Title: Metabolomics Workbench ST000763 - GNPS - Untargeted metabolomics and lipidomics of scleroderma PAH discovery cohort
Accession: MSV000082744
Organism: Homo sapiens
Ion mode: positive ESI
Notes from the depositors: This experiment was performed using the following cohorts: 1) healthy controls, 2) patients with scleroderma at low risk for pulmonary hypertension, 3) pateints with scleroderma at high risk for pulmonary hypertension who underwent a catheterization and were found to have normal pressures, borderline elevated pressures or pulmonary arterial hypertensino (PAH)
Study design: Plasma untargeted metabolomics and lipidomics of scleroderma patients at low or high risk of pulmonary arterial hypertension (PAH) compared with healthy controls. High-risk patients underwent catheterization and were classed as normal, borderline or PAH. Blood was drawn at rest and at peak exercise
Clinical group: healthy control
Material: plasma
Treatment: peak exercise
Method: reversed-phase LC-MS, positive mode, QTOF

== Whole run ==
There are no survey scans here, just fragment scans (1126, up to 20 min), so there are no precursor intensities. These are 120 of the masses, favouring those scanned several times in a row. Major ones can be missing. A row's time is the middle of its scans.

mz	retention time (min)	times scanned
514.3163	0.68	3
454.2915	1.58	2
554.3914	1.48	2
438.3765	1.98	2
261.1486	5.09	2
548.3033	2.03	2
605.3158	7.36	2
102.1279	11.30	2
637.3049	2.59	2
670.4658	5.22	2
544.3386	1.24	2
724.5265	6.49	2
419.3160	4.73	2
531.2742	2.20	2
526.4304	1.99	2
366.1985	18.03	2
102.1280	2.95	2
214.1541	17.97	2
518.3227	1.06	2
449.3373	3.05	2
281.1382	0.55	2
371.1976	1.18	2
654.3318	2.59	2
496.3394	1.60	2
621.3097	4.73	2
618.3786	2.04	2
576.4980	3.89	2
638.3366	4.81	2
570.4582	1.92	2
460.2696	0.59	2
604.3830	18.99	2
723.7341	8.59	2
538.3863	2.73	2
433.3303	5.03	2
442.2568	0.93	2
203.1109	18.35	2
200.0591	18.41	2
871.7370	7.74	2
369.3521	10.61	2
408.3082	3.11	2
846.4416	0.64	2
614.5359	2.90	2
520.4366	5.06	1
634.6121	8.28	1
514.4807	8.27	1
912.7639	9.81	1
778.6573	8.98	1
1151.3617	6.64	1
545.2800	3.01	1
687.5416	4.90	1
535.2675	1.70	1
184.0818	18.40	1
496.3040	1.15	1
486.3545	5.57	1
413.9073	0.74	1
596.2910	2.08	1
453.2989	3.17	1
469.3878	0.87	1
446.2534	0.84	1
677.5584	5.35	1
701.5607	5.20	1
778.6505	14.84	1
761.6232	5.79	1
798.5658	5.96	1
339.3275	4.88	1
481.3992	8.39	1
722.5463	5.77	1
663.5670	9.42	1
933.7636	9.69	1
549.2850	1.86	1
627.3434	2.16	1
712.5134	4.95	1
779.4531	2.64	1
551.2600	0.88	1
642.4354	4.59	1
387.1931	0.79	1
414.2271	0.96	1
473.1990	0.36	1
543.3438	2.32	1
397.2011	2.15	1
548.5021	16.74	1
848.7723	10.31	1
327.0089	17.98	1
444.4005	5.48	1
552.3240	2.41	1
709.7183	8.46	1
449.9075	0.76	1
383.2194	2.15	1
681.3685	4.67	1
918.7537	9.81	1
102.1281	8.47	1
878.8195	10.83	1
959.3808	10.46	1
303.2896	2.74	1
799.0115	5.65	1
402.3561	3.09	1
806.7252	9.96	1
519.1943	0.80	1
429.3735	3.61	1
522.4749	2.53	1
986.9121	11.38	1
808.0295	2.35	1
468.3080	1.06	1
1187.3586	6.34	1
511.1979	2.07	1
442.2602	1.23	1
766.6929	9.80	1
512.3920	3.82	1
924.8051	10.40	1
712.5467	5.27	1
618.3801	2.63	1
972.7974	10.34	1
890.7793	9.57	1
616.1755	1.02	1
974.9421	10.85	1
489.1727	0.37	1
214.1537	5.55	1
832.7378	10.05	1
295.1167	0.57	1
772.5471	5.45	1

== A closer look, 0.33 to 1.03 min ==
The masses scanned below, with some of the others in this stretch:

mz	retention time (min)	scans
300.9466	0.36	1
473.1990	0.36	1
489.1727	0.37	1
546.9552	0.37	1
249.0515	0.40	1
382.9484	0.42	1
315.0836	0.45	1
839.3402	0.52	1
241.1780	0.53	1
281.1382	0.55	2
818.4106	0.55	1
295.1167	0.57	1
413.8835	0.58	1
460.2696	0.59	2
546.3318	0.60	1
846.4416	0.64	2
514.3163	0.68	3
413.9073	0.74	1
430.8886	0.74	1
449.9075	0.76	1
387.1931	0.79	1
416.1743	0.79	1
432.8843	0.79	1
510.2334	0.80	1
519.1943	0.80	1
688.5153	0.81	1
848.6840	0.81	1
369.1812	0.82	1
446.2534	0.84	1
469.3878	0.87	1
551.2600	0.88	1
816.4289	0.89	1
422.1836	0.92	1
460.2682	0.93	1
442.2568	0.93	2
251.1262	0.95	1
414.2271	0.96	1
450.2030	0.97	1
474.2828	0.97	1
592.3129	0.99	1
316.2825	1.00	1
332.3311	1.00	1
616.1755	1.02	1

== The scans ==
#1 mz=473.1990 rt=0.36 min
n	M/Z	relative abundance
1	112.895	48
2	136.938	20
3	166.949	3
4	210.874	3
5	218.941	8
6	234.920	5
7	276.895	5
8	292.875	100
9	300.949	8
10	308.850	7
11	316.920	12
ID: Best ion formula, uncertain: C20H34NaO11+. This ion alone may not settle the call.

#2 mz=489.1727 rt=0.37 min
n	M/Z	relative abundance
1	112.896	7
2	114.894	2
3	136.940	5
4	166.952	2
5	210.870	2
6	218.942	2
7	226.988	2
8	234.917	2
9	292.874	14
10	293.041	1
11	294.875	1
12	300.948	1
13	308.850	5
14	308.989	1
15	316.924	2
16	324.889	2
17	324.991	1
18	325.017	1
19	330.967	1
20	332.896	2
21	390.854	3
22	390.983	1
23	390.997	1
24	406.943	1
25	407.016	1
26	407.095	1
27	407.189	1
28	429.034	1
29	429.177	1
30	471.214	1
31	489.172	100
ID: Best ion formula, uncertain: C20H34KO11+. This ion alone may not settle the call.

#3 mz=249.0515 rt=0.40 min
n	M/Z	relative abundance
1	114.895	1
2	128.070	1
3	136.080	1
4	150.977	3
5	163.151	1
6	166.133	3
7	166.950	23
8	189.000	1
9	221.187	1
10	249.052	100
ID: Likely inorganic or metal-containing ion.

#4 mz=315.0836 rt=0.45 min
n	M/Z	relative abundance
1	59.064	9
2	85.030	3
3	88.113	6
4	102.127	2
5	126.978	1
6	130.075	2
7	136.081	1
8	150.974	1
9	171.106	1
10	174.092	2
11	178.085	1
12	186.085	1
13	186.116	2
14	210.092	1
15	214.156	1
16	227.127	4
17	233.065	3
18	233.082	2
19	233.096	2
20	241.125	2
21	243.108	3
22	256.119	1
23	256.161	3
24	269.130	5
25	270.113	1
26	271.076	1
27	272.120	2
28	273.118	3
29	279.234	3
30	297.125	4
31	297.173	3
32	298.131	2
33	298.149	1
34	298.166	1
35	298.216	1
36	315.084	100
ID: Low-mass fragments fit 102.127 C6H16N+, 88.113 C5H14N+. Formula: undetermined. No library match.

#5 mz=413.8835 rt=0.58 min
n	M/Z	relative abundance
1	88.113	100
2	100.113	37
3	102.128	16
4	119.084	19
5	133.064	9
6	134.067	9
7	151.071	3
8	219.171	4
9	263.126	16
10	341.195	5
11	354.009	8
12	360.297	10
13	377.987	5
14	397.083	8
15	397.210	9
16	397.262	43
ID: Low-mass fragments fit 102.128 C6H16N+, 100.113 C6H14N+. Formula: undetermined. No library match.

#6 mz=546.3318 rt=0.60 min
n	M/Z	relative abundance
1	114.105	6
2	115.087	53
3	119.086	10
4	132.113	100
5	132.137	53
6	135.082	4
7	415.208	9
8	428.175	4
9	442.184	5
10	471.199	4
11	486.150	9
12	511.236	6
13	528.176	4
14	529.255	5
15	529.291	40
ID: Low-mass fragments fit 132.137 C7H18NO+, 132.113 C5H14N3O+, 119.086 C9H11+, 115.087 C5H11N2O+. Formula: undetermined. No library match.

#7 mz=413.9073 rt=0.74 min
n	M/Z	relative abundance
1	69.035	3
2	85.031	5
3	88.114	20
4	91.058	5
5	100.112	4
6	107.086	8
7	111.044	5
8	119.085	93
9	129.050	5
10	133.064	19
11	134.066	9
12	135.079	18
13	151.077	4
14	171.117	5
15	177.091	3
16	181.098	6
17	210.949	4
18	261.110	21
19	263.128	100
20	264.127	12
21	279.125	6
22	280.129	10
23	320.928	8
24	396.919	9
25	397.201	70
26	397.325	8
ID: Low-mass fragments fit 171.117 C13H15+, 119.085 C9H11+, 107.086 C8H11+. Formula: undetermined. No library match.

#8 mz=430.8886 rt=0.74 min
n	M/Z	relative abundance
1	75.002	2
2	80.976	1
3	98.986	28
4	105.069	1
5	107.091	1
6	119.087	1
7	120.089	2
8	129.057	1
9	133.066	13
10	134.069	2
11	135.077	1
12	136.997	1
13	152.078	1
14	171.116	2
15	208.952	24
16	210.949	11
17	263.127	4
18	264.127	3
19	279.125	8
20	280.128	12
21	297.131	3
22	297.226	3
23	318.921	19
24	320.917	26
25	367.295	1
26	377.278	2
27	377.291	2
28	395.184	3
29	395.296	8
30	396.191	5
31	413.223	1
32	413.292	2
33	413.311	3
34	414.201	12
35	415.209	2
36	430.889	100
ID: Likely inorganic or metal-containing ion.

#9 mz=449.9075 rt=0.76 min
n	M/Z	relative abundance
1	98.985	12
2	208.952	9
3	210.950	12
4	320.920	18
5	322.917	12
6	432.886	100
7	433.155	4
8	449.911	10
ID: Likely inorganic or metal-containing ion.

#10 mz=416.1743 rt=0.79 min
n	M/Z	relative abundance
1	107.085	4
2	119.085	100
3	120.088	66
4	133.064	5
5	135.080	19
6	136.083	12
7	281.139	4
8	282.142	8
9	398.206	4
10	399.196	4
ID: Formula: undetermined. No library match.

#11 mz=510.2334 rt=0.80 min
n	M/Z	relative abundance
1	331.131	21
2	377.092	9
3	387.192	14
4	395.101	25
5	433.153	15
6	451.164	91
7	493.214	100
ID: Best ion formula, uncertain: C22H42NO8P2+. This scan alone may not settle the call.
Peak formulas, by exact mass: m/z 395.101 C15H25O8P2+; m/z 433.153 C19H31O7P2+; m/z 451.164 C19H33O8P2+ loss of C3H9N; m/z 493.214 C22H39O8P2+ loss of NH3

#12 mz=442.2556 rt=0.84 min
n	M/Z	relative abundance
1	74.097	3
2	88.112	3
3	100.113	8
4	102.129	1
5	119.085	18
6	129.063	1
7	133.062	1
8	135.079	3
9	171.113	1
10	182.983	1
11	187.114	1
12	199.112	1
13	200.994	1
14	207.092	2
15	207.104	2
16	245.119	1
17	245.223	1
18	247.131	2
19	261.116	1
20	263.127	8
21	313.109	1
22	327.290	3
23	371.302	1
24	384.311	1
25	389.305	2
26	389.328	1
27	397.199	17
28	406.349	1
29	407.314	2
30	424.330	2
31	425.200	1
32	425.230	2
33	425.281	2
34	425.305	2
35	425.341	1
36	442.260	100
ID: Best ion formula, uncertain: C26H36NO5+.
Peak formulas, by exact mass: m/z 74.097 C4H12N+; m/z 88.112 C5H14N+; m/z 100.113 C6H14N+; m/z 119.085 C9H11+; m/z 199.112 C14H15O+; m/z 245.119 C15H17O3+; m/z 247.131 C15H19O3+; m/z 263.127 C15H19O4+; m/z 313.109 C18H17O5+; m/z 397.199 C24H29O5+ loss of C2H7N; m/z 425.230 C26H33O5+ loss of NH3; m/z 442.260 precursor

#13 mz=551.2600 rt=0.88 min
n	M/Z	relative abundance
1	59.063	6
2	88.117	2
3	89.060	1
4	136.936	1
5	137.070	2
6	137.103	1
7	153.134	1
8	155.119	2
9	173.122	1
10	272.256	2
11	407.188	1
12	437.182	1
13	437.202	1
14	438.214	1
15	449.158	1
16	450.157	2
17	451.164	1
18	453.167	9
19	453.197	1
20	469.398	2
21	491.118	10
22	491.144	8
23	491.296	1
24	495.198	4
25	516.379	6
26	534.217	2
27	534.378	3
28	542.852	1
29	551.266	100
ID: Neutral losses: C4H8 to 495.198. Low-mass fragments fit 89.060 C4H9O2+. Formula: undetermined. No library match.

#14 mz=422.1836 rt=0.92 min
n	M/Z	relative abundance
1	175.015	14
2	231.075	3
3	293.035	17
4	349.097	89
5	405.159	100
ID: Neutral losses: NH3 to 405.159. Formula: undetermined. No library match.

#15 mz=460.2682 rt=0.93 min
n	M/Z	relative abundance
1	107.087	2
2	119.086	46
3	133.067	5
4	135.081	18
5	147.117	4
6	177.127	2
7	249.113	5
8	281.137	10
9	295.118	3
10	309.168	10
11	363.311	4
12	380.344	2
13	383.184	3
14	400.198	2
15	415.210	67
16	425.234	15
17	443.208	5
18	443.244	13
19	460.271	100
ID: Neutral losses: NH3 to 443.244, H2O + NH3 to 425.234, C2H7N to 415.210. Formula candidates: C26H38NO6+ 0.58. Top candidate: [M+NH4]+ of C26H34O6. Assuming C26H38NO6+: assigned ions: 443.244 C26H35O6+, 425.234 C26H33O5+, 415.210 C24H31O6+, 383.184 C23H27O5+, 309.168 C17H25O5+, 295.118 C15H19O6+, 281.137 C15H21O5+, 249.113 C14H17O4+, 147.117 C11H15+, 135.081 C9H11O+, 119.086 C9H11+. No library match.

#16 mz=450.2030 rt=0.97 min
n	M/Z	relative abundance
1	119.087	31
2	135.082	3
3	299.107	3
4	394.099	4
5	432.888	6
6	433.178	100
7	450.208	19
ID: Neutral losses: NH3 to 433.178. Formula candidates: C25H28N3O5+ 0.69; C22H32N3O5S+ 0.12. Assuming C25H28N3O5+: peaks explained: 433.178 C25H25N2O5+, 119.087 C9H11+. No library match.

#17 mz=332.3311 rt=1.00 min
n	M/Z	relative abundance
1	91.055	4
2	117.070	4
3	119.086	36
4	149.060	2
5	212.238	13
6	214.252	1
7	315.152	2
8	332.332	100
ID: Likely dodecyl-[(4-ethylphenyl)methyl]-dimethylazanium, CCCCCCCCCCCC[N+](C)(C)Cc1ccc(CC)cc1 or a close isomer (C23H42N, [M]+). Class: Benzene and substituted derivatives.
Peak formulas, by exact mass: m/z 91.055 C7H7+; m/z 117.070 C9H9+; m/z 119.086 C9H11+; m/z 212.238 C14H30N+; m/z 214.252 C14H32N+; m/z 332.332 precursor

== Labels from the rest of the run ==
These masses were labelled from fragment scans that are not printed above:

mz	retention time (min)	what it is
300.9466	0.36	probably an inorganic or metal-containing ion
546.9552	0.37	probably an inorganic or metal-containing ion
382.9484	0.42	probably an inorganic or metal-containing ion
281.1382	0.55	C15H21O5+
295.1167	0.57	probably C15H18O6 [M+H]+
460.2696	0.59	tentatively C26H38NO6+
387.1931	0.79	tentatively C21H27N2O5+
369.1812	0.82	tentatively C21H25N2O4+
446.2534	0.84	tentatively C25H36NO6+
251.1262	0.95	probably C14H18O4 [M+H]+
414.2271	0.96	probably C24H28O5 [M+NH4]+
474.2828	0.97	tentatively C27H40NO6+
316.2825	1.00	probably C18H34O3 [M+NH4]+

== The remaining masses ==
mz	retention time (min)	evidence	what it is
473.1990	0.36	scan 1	tentatively C20H34NaO11+
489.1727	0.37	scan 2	tentatively C20H34KO11+
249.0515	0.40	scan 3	probably an inorganic or metal-containing ion
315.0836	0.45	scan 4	unknown
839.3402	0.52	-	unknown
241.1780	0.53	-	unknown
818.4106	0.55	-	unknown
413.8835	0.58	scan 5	unknown
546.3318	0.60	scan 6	unknown
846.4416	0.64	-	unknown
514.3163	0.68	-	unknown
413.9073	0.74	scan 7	unknown
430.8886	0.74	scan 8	probably an inorganic or metal-containing ion
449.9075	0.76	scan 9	probably an inorganic or metal-containing ion
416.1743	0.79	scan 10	unknown
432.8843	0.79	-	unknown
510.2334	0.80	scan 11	tentatively C22H42NO8P2+
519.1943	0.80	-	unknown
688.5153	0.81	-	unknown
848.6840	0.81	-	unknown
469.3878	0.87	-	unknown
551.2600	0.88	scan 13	unknown
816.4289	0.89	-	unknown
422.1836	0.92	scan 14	unknown
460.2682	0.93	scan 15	unknown
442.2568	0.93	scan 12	tentatively C26H36NO5+
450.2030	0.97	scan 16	unknown
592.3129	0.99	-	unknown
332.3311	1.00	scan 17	likely dodecyl-[(4-ethylphenyl)methyl]-dimethylazanium or an isomer, C23H42N [M]+, usually a lab contaminant
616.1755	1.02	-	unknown